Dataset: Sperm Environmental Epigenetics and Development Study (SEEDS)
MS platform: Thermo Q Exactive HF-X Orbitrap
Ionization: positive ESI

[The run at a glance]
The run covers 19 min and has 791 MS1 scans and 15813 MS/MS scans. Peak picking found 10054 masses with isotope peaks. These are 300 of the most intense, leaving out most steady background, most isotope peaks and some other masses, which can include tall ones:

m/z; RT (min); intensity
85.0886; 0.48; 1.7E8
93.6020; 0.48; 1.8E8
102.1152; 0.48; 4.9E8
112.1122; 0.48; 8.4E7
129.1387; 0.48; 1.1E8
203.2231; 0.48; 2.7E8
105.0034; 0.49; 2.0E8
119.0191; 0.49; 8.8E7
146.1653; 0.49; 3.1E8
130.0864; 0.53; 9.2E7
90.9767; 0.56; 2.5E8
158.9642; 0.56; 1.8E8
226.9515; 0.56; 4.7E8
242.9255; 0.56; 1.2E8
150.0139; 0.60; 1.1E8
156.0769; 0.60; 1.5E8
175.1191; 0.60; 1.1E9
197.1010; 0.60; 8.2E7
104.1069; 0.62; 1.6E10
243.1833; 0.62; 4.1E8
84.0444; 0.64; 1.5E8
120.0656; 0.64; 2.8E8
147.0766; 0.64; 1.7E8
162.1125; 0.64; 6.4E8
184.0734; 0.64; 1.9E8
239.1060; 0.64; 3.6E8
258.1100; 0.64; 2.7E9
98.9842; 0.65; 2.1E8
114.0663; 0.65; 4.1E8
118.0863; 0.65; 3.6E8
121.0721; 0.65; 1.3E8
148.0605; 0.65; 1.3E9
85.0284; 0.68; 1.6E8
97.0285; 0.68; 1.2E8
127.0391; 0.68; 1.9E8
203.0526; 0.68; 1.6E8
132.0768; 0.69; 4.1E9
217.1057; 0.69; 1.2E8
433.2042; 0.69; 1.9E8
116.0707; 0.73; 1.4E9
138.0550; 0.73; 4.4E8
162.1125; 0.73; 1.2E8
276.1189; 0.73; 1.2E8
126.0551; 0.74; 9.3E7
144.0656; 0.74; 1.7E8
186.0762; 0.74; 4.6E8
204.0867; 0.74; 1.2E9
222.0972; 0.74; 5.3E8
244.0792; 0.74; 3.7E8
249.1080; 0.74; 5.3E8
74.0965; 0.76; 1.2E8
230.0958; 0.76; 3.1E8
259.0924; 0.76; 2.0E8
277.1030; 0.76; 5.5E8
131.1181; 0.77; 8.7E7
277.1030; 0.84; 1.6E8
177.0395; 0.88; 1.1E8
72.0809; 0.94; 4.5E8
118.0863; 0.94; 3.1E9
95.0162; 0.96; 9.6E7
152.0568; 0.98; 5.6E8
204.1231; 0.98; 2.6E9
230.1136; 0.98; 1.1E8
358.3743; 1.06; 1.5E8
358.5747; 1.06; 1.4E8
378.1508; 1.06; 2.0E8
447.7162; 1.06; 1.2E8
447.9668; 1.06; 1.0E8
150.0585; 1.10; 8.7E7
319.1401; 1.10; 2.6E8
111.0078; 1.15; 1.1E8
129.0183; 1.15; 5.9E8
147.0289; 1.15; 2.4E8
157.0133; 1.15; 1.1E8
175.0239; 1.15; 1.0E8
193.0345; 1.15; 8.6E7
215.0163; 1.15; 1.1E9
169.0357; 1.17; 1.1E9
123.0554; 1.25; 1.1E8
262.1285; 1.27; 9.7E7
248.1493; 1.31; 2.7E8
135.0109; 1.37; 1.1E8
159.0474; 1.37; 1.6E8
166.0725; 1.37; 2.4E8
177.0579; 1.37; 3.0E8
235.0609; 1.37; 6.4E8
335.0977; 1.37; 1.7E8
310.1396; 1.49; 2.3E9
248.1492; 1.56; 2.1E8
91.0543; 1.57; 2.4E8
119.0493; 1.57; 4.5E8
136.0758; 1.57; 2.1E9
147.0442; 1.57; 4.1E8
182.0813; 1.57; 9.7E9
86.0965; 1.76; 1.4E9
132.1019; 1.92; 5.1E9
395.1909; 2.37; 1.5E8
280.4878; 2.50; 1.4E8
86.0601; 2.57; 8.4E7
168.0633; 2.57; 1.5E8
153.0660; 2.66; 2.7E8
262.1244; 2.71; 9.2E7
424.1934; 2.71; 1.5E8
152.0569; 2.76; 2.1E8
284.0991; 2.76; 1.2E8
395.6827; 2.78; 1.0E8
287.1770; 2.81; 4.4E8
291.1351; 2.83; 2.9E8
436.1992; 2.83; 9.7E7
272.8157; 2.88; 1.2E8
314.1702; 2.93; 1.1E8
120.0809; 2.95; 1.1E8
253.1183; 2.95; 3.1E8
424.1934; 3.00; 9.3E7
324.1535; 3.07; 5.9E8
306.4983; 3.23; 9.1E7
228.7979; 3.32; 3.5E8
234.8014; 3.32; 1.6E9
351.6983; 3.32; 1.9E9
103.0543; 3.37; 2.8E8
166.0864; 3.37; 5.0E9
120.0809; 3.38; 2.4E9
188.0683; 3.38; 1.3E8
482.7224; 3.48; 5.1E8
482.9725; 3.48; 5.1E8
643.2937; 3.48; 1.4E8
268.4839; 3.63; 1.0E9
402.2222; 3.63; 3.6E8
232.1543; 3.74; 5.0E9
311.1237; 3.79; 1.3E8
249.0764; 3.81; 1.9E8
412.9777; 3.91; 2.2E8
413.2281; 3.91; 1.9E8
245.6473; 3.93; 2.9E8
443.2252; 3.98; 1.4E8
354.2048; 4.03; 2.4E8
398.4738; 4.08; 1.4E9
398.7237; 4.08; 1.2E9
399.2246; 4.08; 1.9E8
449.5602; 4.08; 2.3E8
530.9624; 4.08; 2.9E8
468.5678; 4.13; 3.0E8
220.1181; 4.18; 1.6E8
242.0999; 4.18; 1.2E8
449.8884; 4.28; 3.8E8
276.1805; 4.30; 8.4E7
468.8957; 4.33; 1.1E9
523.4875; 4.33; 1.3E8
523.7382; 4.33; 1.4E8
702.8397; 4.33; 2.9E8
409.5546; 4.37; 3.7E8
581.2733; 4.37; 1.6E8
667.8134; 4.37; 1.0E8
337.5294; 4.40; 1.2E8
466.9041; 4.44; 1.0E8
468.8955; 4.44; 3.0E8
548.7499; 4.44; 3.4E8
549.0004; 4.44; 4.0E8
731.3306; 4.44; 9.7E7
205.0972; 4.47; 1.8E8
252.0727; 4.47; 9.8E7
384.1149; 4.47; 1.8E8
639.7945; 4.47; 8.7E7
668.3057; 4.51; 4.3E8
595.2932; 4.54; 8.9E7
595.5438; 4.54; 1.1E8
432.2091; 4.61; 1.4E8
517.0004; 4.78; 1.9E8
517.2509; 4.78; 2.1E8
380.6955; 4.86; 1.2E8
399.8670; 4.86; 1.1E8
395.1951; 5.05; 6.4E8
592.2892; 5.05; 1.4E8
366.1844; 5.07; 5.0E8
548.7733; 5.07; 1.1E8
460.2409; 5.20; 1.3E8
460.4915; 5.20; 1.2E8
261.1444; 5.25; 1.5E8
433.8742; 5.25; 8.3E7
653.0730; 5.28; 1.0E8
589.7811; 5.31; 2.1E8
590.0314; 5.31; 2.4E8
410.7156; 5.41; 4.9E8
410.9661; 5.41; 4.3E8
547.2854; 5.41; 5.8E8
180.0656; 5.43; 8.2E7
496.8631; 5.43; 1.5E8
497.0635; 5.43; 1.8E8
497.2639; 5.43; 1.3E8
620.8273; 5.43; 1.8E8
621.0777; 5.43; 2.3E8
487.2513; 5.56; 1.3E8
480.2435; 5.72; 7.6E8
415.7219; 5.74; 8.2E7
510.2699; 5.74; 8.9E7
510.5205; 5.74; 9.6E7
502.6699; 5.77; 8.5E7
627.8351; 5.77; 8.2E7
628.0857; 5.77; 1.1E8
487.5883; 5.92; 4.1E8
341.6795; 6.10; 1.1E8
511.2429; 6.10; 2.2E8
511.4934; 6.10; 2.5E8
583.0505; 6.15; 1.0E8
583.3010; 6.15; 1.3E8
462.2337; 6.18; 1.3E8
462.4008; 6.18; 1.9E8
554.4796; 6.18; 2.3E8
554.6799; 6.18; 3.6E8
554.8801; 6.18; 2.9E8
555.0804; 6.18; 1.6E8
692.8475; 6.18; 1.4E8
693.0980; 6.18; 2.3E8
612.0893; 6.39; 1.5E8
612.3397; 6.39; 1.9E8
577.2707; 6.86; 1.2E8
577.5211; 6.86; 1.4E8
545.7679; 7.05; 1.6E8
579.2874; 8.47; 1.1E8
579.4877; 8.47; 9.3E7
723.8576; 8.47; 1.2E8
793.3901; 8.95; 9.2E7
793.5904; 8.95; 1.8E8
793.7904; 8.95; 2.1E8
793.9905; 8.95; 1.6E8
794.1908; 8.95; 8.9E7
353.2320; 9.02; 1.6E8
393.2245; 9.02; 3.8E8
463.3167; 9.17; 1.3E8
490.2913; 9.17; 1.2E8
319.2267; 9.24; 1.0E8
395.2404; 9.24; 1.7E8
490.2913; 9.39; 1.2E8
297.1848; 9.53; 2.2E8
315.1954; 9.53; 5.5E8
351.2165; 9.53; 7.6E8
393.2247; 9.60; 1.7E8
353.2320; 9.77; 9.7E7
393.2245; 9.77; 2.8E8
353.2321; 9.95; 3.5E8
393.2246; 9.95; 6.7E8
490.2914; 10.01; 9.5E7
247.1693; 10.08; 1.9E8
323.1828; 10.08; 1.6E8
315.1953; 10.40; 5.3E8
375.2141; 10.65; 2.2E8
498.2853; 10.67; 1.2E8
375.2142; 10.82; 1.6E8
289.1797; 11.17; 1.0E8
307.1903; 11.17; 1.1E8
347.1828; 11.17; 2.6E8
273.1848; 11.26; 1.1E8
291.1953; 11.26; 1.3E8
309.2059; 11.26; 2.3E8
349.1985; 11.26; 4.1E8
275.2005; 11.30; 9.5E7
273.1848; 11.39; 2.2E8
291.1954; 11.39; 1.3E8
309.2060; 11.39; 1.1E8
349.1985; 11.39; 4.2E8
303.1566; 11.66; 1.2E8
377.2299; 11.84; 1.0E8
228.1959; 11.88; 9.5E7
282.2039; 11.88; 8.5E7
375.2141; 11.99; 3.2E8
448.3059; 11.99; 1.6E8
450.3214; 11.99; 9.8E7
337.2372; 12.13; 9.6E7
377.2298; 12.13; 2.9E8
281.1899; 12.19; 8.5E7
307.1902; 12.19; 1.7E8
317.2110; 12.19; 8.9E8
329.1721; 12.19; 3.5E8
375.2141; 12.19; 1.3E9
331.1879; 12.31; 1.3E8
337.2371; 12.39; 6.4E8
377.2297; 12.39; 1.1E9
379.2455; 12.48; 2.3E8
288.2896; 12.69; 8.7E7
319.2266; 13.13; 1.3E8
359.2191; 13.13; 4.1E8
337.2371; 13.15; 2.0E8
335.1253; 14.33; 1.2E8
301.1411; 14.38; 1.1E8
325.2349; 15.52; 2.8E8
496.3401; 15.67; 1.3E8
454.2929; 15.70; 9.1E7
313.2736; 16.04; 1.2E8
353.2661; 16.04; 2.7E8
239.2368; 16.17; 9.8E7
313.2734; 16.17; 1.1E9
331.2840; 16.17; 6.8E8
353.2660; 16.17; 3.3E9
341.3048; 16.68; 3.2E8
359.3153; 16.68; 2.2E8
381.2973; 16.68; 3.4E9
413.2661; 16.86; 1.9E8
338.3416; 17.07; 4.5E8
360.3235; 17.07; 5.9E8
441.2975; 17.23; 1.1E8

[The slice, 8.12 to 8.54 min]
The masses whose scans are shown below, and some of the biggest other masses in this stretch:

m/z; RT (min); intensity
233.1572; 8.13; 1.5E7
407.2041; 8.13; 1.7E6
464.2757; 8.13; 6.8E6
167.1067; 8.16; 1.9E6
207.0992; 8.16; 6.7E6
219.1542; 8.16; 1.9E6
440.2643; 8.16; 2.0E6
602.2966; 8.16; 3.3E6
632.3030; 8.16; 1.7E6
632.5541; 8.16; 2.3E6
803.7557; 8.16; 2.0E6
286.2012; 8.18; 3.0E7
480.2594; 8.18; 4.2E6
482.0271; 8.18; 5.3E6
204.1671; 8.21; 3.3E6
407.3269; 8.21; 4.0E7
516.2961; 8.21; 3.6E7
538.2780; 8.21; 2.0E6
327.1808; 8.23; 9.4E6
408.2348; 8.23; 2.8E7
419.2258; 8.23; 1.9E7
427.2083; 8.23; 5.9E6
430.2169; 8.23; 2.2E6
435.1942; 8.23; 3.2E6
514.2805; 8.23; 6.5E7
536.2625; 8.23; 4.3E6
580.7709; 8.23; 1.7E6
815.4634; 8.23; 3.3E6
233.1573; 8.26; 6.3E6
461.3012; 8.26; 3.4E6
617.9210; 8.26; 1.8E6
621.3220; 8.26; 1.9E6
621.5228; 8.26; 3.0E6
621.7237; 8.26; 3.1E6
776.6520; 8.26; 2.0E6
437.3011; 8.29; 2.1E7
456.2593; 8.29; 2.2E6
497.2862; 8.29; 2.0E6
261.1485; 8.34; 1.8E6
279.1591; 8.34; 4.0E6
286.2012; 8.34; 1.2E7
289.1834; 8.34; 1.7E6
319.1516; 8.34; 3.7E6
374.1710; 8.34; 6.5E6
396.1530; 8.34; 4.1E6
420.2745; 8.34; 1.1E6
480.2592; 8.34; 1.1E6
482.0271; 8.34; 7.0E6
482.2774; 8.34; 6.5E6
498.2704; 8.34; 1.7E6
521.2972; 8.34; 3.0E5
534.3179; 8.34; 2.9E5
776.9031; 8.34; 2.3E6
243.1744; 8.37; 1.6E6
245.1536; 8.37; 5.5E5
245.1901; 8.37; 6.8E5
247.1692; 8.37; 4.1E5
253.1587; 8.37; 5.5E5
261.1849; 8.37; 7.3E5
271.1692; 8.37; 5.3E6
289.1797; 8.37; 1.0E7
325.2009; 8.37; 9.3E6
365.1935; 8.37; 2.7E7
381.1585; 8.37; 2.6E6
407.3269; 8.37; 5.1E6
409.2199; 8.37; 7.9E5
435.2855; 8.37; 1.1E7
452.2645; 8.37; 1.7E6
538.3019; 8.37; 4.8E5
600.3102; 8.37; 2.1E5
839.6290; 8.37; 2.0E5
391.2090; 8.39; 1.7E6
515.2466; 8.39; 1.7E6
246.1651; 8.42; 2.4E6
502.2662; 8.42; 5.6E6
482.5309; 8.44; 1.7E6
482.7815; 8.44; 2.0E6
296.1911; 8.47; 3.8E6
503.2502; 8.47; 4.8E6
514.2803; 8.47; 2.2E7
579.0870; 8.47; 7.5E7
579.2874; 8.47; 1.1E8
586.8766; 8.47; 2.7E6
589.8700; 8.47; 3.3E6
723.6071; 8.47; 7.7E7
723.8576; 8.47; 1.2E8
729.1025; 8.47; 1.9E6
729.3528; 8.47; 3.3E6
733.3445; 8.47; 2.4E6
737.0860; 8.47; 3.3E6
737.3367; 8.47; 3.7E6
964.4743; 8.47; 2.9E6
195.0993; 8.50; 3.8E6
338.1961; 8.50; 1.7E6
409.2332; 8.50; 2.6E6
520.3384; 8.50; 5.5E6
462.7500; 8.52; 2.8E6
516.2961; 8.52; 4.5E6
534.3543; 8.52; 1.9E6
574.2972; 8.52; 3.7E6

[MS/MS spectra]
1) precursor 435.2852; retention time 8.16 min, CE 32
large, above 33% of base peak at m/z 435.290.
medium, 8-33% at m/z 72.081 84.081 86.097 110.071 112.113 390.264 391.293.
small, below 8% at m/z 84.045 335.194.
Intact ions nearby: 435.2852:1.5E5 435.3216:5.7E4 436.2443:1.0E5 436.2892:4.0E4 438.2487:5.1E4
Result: Neutral losses: CH3NO to 390.264. Small ions: 112.113 C7H14N+, 110.071 C5H8N3+, 86.097 C5H12N+, 84.081 C5H10N+, 84.045 C4H6NO+, 72.081 C4H10N+. Possible markers: 110.071 (histidine immonium), 86.097 (leucine or isoleucine immonium), 84.081 (lysine or pipecolate immonium).

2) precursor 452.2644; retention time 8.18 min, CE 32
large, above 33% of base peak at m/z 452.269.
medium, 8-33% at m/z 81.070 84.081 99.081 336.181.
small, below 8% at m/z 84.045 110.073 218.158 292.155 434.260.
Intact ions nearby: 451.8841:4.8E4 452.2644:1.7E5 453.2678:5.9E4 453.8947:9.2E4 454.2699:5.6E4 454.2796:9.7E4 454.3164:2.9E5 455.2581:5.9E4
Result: Tentative formulas, best first: C24H38NO7+ 0.54. Assuming C24H38NO7+: assigned ions: 336.181 C18H26NO5+, 292.155 C16H22NO4+, 99.081 C6H11O+, 81.070 C6H9+.

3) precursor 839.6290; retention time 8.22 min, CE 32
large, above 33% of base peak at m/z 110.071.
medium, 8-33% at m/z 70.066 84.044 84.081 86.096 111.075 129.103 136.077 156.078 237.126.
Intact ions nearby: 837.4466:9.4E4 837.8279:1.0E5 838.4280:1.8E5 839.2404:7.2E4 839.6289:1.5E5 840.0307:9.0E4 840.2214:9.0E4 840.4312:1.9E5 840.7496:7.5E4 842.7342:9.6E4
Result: Small ions: 110.071 C5H8N3+, 86.096 C5H12N+, 84.081 C5H10N+, 84.044 C4H6NO+, 70.066 C4H8N+. Possible markers: 110.071 (histidine immonium), 86.096 (leucine or isoleucine immonium). The spectrum may be mixed.

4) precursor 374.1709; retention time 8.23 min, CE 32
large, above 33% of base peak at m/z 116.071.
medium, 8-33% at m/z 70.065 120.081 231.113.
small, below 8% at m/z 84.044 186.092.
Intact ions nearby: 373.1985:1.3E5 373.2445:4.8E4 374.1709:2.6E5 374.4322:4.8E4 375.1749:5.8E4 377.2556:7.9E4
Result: Tentatively O=C1CCC(C(=O)NC(Cc2ccccc2)C(=O)N2CCCC2C(=O)O)N1 or a related isomer (C19H23N3O5, [M+H]+). Estimated probability 0.62.
Fragment ions:
  m/z 70.065 C4H8N+
  m/z 84.044 C4H6NO+
  m/z 116.071 C5H10NO2+
  m/z 120.081 C8H10N+
  m/z 231.113 C13H15N2O2+

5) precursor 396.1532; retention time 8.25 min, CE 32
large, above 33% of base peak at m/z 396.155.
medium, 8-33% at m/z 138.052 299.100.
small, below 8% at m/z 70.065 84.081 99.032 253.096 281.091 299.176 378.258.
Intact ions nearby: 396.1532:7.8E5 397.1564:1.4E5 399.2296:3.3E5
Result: Comes out with scan 4, and the two masses fit one molecule, C19H23N3O5, as [M+H]+ there and [M+Na]+ here. The ion is then C19H23N3NaO5+.
Candidates for C19H23N3O5 [M+Na]+, with the chance of each:
  O=C1CCC(C(=O)NC(Cc2ccccc2)C(=O)N2CCCC2C(=O)O)N1: 0.48
  CC(C)CC(C(=O)N1CCCC1C(=O)O)n1c(O)nc2ccccc2c1=O: 0.05
  something else: 0.47
Fragment ions:
  m/z 84.081 C5H10N+
  m/z 138.052 C5H9NNaO2+
  m/z 253.096 C13H14N2NaO2+
  m/z 281.091 C14H14N2NaO3+
  m/z 299.100 C14H16N2NaO4+ (C5H7NO lost)
  m/z 299.176 C18H23N2O2+ (CNNaO3 lost)
  m/z 396.155 C19H23N3NaO5+ (precursor)

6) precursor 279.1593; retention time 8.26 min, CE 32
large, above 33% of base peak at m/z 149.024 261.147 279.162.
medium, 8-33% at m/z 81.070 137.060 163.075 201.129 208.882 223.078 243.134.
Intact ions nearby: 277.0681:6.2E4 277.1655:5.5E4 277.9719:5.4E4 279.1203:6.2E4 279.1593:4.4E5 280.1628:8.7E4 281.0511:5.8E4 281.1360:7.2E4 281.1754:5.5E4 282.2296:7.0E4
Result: Composition C16H23O4+; not identified further.

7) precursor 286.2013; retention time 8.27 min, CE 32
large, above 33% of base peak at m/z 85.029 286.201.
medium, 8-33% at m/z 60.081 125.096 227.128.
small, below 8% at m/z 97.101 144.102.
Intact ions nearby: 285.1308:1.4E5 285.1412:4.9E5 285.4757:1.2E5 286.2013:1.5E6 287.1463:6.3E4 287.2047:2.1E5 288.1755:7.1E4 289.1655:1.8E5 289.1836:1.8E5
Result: Composition C15H28NO4+; not identified further. Estimated probability 1.00. Class: Fatty Acyls.
Fragment ions:
  m/z 60.081 C3H10N+
  m/z 85.029 C4H5O2+
  m/z 125.096 C8H13O+
  m/z 227.128 C12H19O4+ (C3H9N lost)
  m/z 286.201 C15H28NO4+ (precursor)

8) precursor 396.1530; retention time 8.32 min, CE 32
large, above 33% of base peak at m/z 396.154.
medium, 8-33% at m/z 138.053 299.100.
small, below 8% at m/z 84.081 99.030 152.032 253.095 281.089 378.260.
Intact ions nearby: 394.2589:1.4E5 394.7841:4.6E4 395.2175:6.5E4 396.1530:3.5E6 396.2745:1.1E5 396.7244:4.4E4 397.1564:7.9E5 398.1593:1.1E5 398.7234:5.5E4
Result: Comes out with scan 4, and together they fit one molecule, C19H23N3O5, as [M+H]+ there and [M+Na]+ here. So this ion is probably C19H23N3NaO5+.
Candidates for C19H23N3O5 [M+Na]+, with the chance of each:
  O=C1CCC(C(=O)NC(Cc2ccccc2)C(=O)N2CCCC2C(=O)O)N1: 0.48
  CC(C)CC(C(=O)N1CCCC1C(=O)O)n1c(O)nc2ccccc2c1=O: 0.05
  something else: 0.47
Fragment ions:
  m/z 138.053 C5H9NNaO2+
  m/z 253.095 C13H14N2NaO2+
  m/z 281.089 C14H14N2NaO3+
  m/z 299.100 C14H16N2NaO4+ (C5H7NO lost)
  m/z 396.154 C19H23N3NaO5+ (precursor)

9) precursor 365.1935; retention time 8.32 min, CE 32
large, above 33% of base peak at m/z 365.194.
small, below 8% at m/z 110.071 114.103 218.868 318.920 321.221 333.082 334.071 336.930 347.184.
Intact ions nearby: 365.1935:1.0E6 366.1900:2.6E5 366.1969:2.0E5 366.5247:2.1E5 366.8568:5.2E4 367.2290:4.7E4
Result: Likely formula C18H30O6 ([M+Na]+, ion C18H30NaO6+). A better scan would help confirm this. Estimated probability 0.78.
Candidates for C18H30O6 [M+Na]+, with the chance of each:
  2,3-Dinor-6-keto-prostaglandin F1 a, CCCCCC(O)C=CC1C(O)CC(O)C1CC(=O)CCC(=O)O: 0.25
  2,3-Dinor-TXB2 (LMFA03030003), CCCCCC(O)C=CC1OC(O)CC(O)C1CC=CCC(=O)O: 0.06
  something else: 0.69
Fragment ions:
  m/z 347.184 C18H28NaO5+ (H2O lost)
  m/z 365.194 C18H30NaO6+ (precursor)

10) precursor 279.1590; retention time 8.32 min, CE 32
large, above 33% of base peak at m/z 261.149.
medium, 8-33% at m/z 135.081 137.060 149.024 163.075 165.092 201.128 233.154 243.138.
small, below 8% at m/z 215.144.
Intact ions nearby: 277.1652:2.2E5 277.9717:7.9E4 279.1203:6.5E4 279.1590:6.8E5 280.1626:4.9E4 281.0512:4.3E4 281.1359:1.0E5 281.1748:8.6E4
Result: Likely formula C16H22O4 ([M+H]+, ion C16H23O4+). Estimated probability 0.84.
Fragment ions:
  m/z 135.081 C9H11O+
  m/z 137.060 C8H9O2+
  m/z 149.024 C8H5O3+
  m/z 163.075 C10H11O2+
  m/z 165.092 C10H13O2+
  m/z 201.128 C14H17O+ (C2H6O3 lost)
  m/z 233.154 C15H21O2+ (CH2O2 lost)
  m/z 243.138 C16H19O2+ (2 H2O lost)
  m/z 261.149 C16H21O3+ (H2O lost)

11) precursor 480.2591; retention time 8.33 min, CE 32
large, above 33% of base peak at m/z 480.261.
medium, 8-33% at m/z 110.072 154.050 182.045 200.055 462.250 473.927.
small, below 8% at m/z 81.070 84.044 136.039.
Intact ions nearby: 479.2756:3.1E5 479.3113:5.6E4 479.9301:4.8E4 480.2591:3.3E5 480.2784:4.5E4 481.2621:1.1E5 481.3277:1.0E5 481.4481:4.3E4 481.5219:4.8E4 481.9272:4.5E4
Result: Composition C25H38NO8+; not identified further. Estimated probability 0.92.
Fragment ions:
  m/z 81.070 C6H9+
  m/z 84.044 C4H6NO+
  m/z 136.039 C7H6NO2+
  m/z 154.050 C7H8NO3+
  m/z 182.045 C8H8NO4+
  m/z 200.055 C8H10NO5+
  m/z 462.250 C25H36NO7+ (H2O lost)
  m/z 480.261 C25H38NO8+ (precursor)

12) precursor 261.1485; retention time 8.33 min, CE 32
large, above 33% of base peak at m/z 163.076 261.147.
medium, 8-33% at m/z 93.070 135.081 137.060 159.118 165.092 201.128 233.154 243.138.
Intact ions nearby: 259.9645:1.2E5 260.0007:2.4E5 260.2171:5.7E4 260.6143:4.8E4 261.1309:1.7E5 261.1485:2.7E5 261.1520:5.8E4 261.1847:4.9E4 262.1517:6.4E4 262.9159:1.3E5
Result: Comes out with scan 10, and the two masses fit one molecule, C16H22O4, as [M+H]+ there and [M+H-H2O]+ here. From this scan alone: Neutral losses: H2O to 243.138, CO to 233.154, C2H4O2 to 201.128. Tentative formulas, best first: C16H21O3+ 0.97. Assuming C16H21O3+: fragment formulas: 243.138 C16H19O2+, 233.154 C15H21O2+, 201.128 C14H17O+, 165.092 C10H13O2+, 163.076 C10H11O2+, 159.118 C12H15+, 137.060 C8H9O2+, 135.081 C9H11O+, 93.070 C7H9+. The spectrum may be mixed.

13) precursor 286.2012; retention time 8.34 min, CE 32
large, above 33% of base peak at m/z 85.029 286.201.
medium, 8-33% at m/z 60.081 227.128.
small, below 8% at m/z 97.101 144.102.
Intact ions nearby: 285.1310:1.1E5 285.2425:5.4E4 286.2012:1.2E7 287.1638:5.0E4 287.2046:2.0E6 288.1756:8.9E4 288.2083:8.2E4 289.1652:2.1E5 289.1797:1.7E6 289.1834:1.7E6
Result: Composition C15H28NO4+; not identified further. Estimated probability 1.00.
Fragment ions:
  m/z 60.081 C3H10N+
  m/z 85.029 C4H5O2+
  m/z 97.101 C7H13+
  m/z 227.128 C12H19O4+ (C3H9N lost)
  m/z 286.201 C15H28NO4+ (precursor)

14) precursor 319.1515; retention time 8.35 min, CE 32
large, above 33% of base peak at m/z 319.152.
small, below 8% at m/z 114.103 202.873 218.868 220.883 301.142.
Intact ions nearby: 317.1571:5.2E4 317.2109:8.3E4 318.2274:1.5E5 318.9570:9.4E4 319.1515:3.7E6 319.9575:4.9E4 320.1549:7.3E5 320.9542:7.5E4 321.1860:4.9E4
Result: Best ion formula, uncertain: C16H24NaO5+. A better scan would help confirm this.

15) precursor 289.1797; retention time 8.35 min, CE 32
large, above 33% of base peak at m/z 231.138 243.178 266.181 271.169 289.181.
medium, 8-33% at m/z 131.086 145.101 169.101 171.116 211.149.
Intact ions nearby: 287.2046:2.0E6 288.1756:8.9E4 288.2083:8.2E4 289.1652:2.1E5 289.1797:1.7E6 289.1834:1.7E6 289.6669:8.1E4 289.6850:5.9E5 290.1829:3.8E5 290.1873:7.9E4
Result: Neutral losses: H2O to 271.169. Small ions: 169.101 C13H13+, 145.101 C11H13+, 131.086 C10H11+. The spectrum may be mixed.

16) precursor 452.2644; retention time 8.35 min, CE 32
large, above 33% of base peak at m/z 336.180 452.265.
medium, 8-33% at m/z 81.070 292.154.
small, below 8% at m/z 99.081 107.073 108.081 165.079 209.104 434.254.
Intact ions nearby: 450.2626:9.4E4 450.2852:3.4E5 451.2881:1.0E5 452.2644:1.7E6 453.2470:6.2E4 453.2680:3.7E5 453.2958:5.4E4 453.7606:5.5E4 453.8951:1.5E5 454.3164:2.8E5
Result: Best ion formula, uncertain: C24H38NO7+. Estimated probability 0.81.
Fragment ions:
  m/z 81.070 C6H9+
  m/z 99.081 C6H11O+
  m/z 107.073 C7H9N+•
  m/z 108.081 C7H10N+
  m/z 165.079 C9H11NO2+•
  m/z 209.104 C11H15NO3+•
  m/z 292.154 C16H22NO4+
  m/z 336.180 C18H26NO5+
  m/z 434.254 C24H36NO6+ (H2O lost)
  m/z 452.265 C24H38NO7+ (precursor)

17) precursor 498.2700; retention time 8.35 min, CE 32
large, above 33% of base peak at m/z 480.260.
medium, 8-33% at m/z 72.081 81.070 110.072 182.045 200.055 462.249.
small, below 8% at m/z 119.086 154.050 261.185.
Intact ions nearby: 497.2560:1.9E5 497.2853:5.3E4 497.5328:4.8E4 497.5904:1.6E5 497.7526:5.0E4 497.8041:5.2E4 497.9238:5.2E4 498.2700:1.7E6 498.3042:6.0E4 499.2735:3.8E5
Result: Composition C25H40NO9+; not identified further. Estimated probability 0.93.
Fragment ions:
  m/z 72.081 C4H10N+
  m/z 81.070 C6H9+
  m/z 119.086 C9H11+
  m/z 154.050 C7H8NO3+
  m/z 182.045 C8H8NO4+
  m/z 200.055 C8H10NO5+
  m/z 261.185 C17H25O2+
  m/z 462.249 C25H36NO7+ (2 H2O lost)
  m/z 480.260 C25H38NO8+ (H2O lost)

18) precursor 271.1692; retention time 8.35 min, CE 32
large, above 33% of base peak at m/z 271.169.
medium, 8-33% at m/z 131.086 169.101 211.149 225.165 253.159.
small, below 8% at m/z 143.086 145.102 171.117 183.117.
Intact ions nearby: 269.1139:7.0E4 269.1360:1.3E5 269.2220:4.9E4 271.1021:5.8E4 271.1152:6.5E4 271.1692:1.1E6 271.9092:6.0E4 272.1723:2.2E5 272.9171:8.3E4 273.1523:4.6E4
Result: Composition C18H23O2+; not identified further. Estimated probability 1.00.
Fragment ions:
  m/z 131.086 C10H11+
  m/z 143.086 C11H11+
  m/z 145.102 C11H13+
  m/z 169.101 C13H13+
  m/z 171.117 C13H15+
  m/z 183.117 C14H15+ (C4H8O2 lost)
  m/z 211.149 C16H19+ (C2H4O2 lost)
  m/z 225.165 C17H21+ (CH2O2 lost)
  m/z 253.159 C18H21O+ (H2O lost)
  m/z 271.169 C18H23O2+ (precursor)

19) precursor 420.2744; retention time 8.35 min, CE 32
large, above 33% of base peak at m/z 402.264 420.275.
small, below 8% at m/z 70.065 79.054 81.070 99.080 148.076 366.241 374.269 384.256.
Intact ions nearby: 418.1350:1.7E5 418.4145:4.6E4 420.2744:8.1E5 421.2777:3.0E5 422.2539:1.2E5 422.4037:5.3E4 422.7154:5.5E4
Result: Likely formula C24H37NO5 ([M+H]+, ion C24H38NO5+). Estimated probability 0.85.
Candidates for C24H37NO5 [M+H]+, with the chance of each:
  Aspochalasin E, CC1=CC2C=C(C)C(C)C3C(CC(C)C)NC(=O)C23C(=O)CC(O)C(O)C(O)CC1: 0.14
  something else: 0.86
Fragment ions:
  m/z 70.065 C4H8N+
  m/z 79.054 C6H7+
  m/z 81.070 C6H9+
  m/z 99.080 C6H11O+
  m/z 148.076 C9H10NO+
  m/z 374.269 C23H36NO3+ (CH2O2 lost)
  m/z 402.264 C24H36NO4+ (H2O lost)
  m/z 420.275 C24H38NO5+ (precursor)

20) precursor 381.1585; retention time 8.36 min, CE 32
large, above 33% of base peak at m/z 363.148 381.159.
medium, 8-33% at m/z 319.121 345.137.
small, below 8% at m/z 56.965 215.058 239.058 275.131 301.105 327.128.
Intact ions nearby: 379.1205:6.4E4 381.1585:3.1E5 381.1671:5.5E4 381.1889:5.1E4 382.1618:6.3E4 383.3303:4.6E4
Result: Neutral losses: H2O to 363.148, 2 H2O to 345.137, 3 H2O to 327.128.

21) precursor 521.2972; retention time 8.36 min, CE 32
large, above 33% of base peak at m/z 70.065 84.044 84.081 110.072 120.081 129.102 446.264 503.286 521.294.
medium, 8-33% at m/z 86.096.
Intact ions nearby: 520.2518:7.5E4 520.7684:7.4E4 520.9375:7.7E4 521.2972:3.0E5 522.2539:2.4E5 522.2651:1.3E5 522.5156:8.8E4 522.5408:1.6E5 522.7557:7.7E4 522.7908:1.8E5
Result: Small ions: 120.081 C8H10N+, 110.072 C5H8N3+, 86.096 C5H12N+, 84.081 C5H10N+, 84.044 C4H6NO+, 70.065 C4H8N+. Possible markers: 120.081 (phenylalanine immonium), 110.072 (histidine immonium), 86.096 (leucine or isoleucine immonium). Tentative formulas, best first: C26H41N4O7+ 0.42.

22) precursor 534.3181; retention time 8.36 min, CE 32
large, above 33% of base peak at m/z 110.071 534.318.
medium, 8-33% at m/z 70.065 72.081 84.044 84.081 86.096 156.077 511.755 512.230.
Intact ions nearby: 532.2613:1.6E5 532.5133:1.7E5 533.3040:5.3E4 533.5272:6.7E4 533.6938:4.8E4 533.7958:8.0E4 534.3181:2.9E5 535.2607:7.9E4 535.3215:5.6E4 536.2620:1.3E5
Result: Small ions: 156.077 C6H10N3O2+, 110.071 C5H8N3+, 86.096 C5H12N+, 84.081 C5H10N+, 84.044 C4H6NO+, 72.081 C4H10N+, 70.065 C4H8N+. Possible markers: 110.071 (histidine immonium), 86.096 (leucine or isoleucine immonium), 84.081 (lysine or pipecolate immonium).

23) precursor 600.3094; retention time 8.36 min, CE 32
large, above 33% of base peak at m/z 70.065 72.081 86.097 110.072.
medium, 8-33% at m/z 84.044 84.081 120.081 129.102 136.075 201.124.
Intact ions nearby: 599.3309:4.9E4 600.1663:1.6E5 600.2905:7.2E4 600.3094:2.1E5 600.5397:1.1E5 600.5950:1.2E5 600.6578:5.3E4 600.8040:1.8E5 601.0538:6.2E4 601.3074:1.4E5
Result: Small ions: 129.102 C6H13N2O+, 120.081 C8H10N+, 110.072 C5H8N3+, 86.097 C5H12N+, 84.081 C5H10N+, 84.044 C4H6NO+, 72.081 C4H10N+, 70.065 C4H8N+. Possible markers: 110.072 (histidine immonium), 86.097 (leucine or isoleucine immonium), 84.081 (lysine or pipecolate immonium). The spectrum may be mixed.

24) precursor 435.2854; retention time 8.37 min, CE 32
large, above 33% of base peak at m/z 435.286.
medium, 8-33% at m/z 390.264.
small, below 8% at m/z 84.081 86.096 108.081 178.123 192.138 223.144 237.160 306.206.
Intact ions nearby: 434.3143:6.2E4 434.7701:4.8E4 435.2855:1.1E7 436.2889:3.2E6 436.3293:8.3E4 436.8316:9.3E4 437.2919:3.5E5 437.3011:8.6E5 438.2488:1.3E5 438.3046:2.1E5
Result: Best ion formula, uncertain: C24H39N2O5+. Estimated probability 0.51.
Fragment ions:
  m/z 84.081 C5H10N+
  m/z 108.081 C7H10N+
  m/z 178.123 C11H16NO+
  m/z 192.138 C12H18NO+
  m/z 223.144 C12H19N2O2+
  m/z 237.160 C13H21N2O2+
  m/z 306.206 C18H28NO3+
  m/z 390.264 C23H36NO4+ (CH3NO lost)
  m/z 435.286 C24H39N2O5+ (precursor)

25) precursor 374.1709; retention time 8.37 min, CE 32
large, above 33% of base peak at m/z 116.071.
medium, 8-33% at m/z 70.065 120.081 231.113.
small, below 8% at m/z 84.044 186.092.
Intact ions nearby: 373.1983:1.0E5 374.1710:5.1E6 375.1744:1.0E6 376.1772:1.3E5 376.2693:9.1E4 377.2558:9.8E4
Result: Tentatively O=C1CCC(C(=O)NC(Cc2ccccc2)C(=O)N2CCCC2C(=O)O)N1 or a related isomer (C19H23N3O5, [M+H]+). Estimated probability 0.62.
Fragment ions:
  m/z 70.065 C4H8N+
  m/z 116.071 C5H10NO2+
  m/z 120.081 C8H10N+
  m/z 231.113 C13H15N2O2+

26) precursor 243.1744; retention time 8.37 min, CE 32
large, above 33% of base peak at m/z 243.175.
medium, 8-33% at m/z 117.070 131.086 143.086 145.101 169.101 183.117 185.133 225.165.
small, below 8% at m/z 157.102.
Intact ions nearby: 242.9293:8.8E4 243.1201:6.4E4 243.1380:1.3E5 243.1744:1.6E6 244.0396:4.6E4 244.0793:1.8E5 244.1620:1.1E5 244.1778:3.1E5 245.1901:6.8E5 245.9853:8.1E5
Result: Composition C17H23O+; not identified further. Estimated probability 1.00.
Fragment ions:
  m/z 117.070 C9H9+
  m/z 131.086 C10H11+
  m/z 143.086 C11H11+
  m/z 145.101 C11H13+ (C6H10O lost)
  m/z 157.102 C12H13+ (C5H10O lost)
  m/z 169.101 C13H13+ (C4H10O lost)
  m/z 183.117 C14H15+ (C3H8O lost)
  m/z 185.133 C14H17+ (C3H6O lost)
  m/z 225.165 C17H21+ (H2O lost)
  m/z 243.175 C17H23O+ (precursor)

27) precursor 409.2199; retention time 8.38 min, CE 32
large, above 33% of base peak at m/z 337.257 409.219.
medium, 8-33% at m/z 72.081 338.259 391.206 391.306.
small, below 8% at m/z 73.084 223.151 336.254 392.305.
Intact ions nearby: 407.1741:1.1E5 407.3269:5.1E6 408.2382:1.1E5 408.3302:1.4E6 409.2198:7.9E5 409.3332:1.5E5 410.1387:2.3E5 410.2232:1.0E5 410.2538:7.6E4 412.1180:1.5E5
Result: Composition C20H34NaO7+; not identified further. A better scan would help confirm this.

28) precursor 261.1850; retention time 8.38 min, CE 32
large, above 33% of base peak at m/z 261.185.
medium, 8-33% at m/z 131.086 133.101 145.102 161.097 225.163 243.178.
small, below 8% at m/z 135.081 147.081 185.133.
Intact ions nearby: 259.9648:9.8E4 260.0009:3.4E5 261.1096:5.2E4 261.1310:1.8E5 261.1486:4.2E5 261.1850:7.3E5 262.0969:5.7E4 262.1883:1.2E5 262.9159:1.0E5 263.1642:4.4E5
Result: Neutral losses: 2 H2O to 225.163. Small ions: 135.081 C9H11O+, 133.101 C10H13+, 131.086 C10H11+.

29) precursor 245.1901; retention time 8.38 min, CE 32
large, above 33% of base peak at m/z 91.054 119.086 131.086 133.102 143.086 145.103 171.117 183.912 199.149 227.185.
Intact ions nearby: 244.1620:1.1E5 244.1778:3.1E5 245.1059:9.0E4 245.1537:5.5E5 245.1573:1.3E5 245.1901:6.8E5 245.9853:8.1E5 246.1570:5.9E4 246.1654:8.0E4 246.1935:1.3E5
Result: Neutral losses: C2H6O to 199.149. Small ions: 171.117 C13H15+, 143.086 C11H11+, 133.102 C10H13+, 131.086 C10H11+, 119.086 C9H11+, 91.054 C7H7+. Possible markers: 91.054 (benzyl or tropylium). The spectrum may be mixed.

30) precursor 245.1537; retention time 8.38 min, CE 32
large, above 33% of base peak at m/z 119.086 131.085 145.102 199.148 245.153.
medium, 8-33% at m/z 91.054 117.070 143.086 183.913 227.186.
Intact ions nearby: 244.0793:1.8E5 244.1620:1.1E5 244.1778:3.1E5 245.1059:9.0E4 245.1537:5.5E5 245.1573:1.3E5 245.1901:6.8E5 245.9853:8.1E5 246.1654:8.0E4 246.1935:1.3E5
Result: Neutral losses: CH2O2 to 199.148. Small ions: 143.086 C11H11+, 131.085 C10H11+, 119.086 C9H11+, 117.070 C9H9+, 91.054 C7H7+. Possible markers: 91.054 (benzyl or tropylium). The spectrum may be mixed.

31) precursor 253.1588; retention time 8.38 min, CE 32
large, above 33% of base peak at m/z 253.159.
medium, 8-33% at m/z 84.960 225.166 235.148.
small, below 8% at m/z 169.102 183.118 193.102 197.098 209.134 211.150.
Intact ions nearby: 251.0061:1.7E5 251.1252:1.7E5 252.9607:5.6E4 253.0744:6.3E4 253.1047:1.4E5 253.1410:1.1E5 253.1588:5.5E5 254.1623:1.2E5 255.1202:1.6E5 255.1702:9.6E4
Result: Best ion formula, uncertain: C18H21O+. Estimated probability 0.89.
Fragment ions:
  m/z 169.102 C13H13+ (C5H8O lost)
  m/z 183.118 C14H15+ (C4H6O lost)
  m/z 193.102 C15H13+ (C3H8O lost)
  m/z 235.148 C18H19+ (H2O lost)
  m/z 253.159 C18H21O+ (precursor)

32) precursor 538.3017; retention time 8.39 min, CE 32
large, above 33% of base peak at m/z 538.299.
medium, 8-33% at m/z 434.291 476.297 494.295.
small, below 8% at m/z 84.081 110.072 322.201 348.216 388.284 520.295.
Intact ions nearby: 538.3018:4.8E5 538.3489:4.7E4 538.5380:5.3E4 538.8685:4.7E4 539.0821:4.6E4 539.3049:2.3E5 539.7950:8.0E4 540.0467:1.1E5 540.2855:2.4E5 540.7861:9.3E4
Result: Small ions: 110.072 C5H8N3+, 84.081 C5H10N+. Possible markers: 110.072 (histidine immonium).

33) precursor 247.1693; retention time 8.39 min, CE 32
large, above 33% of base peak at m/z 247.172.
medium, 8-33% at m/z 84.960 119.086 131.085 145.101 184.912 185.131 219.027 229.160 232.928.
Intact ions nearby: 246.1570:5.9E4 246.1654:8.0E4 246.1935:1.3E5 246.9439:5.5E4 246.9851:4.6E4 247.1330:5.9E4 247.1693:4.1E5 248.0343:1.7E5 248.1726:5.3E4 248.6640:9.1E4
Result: Neutral losses: H2O to 229.160. Small ions: 145.101 C11H13+, 131.085 C10H11+.

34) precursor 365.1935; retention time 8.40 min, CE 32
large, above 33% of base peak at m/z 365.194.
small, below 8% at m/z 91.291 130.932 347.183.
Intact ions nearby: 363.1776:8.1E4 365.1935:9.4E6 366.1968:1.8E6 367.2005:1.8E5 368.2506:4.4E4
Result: Likely formula C18H30O6 ([M+Na]+, ion C18H30NaO6+). A better scan would help confirm this. Estimated probability 0.78.
Candidates for C18H30O6 [M+Na]+, with the chance of each:
  2,3-Dinor-6-keto-prostaglandin F1 a, CCCCCC(O)C=CC1C(O)CC(O)C1CC(=O)CCC(=O)O: 0.25
  2,3-Dinor-TXB2 (LMFA03030003), CCCCCC(O)C=CC1OC(O)CC(O)C1CC=CCC(=O)O: 0.06
  something else: 0.69
Fragment ions:
  m/z 347.183 C18H28NaO5+ (H2O lost)
  m/z 365.194 C18H30NaO6+ (precursor)

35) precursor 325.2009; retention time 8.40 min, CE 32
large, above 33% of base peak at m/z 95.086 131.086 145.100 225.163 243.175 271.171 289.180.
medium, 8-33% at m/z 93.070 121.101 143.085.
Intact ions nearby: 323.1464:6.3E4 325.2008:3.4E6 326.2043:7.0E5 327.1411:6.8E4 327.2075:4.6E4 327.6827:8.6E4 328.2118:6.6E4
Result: Composition C18H29O5+; not identified further. Estimated probability 1.00.
Fragment ions:
  m/z 93.070 C7H9+
  m/z 95.086 C7H11+
  m/z 121.101 C9H13+
  m/z 131.086 C10H11+
  m/z 143.085 C11H11+
  m/z 243.175 C17H23O+
  m/z 289.180 C18H25O3+ (2 H2O lost)

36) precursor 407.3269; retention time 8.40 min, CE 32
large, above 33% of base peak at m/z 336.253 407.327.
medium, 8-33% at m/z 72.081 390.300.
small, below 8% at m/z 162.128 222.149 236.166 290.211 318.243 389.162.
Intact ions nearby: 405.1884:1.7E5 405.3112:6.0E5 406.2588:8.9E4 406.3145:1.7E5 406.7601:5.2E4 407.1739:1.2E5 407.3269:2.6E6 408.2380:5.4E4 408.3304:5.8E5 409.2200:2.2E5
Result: Composition C24H43N2O3+; not identified further. Estimated probability 0.91.
Fragment ions:
  m/z 72.081 C4H10N+
  m/z 162.128 C11H16N+
  m/z 222.149 C13H20NO2+
  m/z 236.166 C14H22NO2+
  m/z 318.243 C20H32NO2+ (C4H11NO lost)
  m/z 336.253 C20H34NO3+ (C4H9N lost)
  m/z 390.300 C24H40NO3+ (NH3 lost)
  m/z 407.327 C24H43N2O3+ (precursor)

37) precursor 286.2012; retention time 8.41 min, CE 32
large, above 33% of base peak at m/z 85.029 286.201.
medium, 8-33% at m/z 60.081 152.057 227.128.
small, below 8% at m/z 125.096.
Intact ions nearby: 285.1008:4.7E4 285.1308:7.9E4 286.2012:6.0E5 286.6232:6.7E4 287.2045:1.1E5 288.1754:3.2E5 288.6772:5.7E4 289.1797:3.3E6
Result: Composition C15H28NO4+; not identified further. Estimated probability 1.00. Class: Fatty Acyls.
Fragment ions:
  m/z 60.081 C3H10N+
  m/z 85.029 C4H5O2+
  m/z 125.096 C8H13O+
  m/z 227.128 C12H19O4+ (C3H9N lost)
  m/z 286.201 C15H28NO4+ (precursor)

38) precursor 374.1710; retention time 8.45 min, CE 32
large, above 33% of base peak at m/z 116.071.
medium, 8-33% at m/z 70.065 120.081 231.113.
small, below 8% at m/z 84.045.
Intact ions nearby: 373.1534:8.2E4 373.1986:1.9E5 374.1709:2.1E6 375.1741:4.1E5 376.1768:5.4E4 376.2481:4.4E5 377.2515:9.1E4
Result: Tentatively O=C1CCC(C(=O)NC(Cc2ccccc2)C(=O)N2CCCC2C(=O)O)N1 or a related isomer (C19H23N3O5, [M+H]+). Estimated probability 0.62.
Fragment ions:
  m/z 70.065 C4H8N+
  m/z 116.071 C5H10NO2+
  m/z 120.081 C8H10N+
  m/z 231.113 C13H15N2O2+

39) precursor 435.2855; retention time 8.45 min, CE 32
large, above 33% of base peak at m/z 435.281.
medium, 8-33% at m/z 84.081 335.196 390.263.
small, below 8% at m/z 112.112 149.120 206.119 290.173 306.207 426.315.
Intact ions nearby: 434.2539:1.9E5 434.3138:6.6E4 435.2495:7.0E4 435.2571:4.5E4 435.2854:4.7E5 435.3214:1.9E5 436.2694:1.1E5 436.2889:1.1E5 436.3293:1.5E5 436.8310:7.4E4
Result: Tentative formulas, best first: C24H39N2O5+ 0.66. Assuming C24H39N2O5+: peaks explained: 390.263 C23H36NO4+, 335.196 C18H27N2O4+, 306.207 C18H28NO3+, 112.112 C7H14N+, 84.081 C5H10N+.

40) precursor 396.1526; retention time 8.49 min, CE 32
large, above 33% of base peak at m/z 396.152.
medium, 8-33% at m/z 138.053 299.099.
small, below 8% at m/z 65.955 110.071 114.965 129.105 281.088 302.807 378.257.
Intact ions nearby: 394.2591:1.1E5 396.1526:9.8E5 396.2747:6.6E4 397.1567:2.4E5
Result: This mass peaks at the same time as that of scan 4, and together they fit one molecule, C19H23N3O5, as [M+H]+ there and [M+Na]+ here. So this ion is probably C19H23N3NaO5+.

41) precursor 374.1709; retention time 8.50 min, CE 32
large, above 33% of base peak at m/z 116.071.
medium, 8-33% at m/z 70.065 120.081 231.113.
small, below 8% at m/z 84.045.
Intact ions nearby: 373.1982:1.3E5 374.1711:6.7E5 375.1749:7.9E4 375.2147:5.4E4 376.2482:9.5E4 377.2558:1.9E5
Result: Tentatively O=C1CCC(C(=O)NC(Cc2ccccc2)C(=O)N2CCCC2C(=O)O)N1 or a related isomer (C19H23N3O5, [M+H]+). Estimated probability 0.62.
Fragment ions:
  m/z 70.065 C4H8N+
  m/z 84.045 C4H6NO+
  m/z 116.071 C5H10NO2+
  m/z 120.081 C8H10N+
  m/z 231.113 C13H15N2O2+

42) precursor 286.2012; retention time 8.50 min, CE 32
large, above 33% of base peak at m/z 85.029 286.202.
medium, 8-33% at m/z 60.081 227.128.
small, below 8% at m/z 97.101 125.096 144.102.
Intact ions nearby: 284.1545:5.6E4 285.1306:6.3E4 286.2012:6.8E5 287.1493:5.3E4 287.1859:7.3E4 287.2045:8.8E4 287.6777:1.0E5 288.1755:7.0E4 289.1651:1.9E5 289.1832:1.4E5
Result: Composition C15H28NO4+; not identified further. Estimated probability 1.00. Class: Fatty Acyls.
Fragment ions:
  m/z 60.081 C3H10N+
  m/z 85.029 C4H5O2+
  m/z 125.096 C8H13O+
  m/z 144.102 C7H14NO2+
  m/z 227.128 C12H19O4+ (C3H9N lost)
  m/z 286.202 C15H28NO4+ (precursor)

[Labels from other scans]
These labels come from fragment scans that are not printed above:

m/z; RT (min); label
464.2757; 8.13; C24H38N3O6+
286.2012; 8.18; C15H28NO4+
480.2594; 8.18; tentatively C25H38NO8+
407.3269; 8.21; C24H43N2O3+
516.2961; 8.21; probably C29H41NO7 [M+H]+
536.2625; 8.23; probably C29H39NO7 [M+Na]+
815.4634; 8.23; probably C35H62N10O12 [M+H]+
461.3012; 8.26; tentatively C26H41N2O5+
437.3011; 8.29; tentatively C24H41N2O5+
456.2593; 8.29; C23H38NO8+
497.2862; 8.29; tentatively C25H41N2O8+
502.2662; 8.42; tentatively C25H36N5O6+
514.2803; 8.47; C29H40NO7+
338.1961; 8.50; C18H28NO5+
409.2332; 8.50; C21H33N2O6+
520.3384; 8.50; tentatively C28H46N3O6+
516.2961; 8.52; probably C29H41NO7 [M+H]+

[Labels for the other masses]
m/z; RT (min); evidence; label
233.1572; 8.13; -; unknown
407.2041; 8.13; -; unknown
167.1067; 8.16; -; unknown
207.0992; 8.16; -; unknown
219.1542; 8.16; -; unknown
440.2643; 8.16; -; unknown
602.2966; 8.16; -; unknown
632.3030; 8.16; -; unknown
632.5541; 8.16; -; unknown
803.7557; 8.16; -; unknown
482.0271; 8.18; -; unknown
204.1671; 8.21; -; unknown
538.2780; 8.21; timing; probably [M+Na]+ of the molecule that gives 516.2961 (C29H41NO7)
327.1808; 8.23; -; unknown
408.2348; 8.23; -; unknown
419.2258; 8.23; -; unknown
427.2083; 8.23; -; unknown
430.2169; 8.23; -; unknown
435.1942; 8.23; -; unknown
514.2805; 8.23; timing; probably [M+H]+ of the molecule that gives 536.2625 (C29H39NO7)
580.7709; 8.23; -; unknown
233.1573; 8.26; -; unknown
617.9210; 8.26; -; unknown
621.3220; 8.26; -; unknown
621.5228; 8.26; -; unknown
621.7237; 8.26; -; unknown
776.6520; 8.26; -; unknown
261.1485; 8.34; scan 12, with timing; probably [M+H-H2O]+ of the molecule that gives 279.1591 (C16H22O4)
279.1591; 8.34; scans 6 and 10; probably C16H22O4 [M+H]+
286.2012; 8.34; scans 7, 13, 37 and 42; C15H28NO4+
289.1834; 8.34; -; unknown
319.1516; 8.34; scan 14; tentatively C16H24NaO5+
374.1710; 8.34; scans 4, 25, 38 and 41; tentatively O=C1CCC(C(=O)NC(Cc2ccccc2)C(=O)N2CCCC2C(=O)O)N1 or an isomer, C19H23N3O5 [M+H]+
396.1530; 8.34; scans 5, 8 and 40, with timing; probably [M+Na]+ of the molecule that gives 374.1710 (C19H23N3O5)
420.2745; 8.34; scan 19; probably C24H37NO5 [M+H]+
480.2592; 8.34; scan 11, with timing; C25H38NO8+, probably an in-source fragment of the molecule that gives 498.2704 (C25H40NO9+)
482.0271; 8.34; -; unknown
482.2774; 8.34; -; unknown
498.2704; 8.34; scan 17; C25H40NO9+
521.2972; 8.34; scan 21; unknown
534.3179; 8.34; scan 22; unknown
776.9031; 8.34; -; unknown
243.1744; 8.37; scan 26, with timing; C17H23O+, probably an in-source fragment of the molecule that gives 325.2009 (C18H29O5+)
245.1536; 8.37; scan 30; unknown
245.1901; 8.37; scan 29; unknown
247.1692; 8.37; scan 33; unknown
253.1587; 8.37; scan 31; tentatively C18H21O+
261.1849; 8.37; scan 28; unknown
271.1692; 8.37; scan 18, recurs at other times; C18H23O2+ (perhaps background, or a peak's tail)
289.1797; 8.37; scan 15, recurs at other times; unknown (perhaps background, or a peak's tail)
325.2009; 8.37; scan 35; C18H29O5+
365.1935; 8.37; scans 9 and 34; probably C18H30O6 [M+Na]+
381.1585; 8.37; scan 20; unknown
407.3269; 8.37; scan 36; C24H43N2O3+
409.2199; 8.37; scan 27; probably C20H34NaO7+
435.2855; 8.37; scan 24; tentatively C24H39N2O5+
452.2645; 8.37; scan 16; tentatively C24H38NO7+
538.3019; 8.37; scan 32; unknown
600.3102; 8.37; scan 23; unknown
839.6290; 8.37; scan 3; unknown
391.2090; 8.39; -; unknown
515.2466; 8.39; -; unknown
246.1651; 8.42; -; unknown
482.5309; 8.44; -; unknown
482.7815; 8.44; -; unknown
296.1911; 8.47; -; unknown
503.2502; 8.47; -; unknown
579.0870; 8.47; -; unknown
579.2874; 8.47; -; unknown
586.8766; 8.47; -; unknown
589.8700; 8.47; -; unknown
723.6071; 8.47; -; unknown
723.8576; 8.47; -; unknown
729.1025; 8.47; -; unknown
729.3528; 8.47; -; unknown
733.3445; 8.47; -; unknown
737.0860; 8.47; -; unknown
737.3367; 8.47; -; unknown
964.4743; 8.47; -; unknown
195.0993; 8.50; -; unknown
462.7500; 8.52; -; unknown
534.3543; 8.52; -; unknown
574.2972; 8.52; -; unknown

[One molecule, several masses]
- At 8.21 min, 2 masses probably come from one molecule, C29H41NO7: 516.2961 [M+H]+ and 538.2780 [M+Na]+.
- At 8.23 min, 2 masses probably come from one molecule, C29H39NO7: 536.2625 [M+Na]+ and 514.2805 [M+H]+.
- At 8.34 min, 2 masses probably come from one molecule, tentatively O=C1CCC(C(=O)NC(Cc2ccccc2)C(=O)N2CCCC2C(=O)O)N1 or an isomer (C19H23N3O5): 374.1710 [M+H]+ and 396.1530 [M+Na]+.
- At 8.34 min, 2 masses probably come from one molecule, C16H22O4: 279.1591 [M+H]+ and 261.1485 [M+H-H2O]+.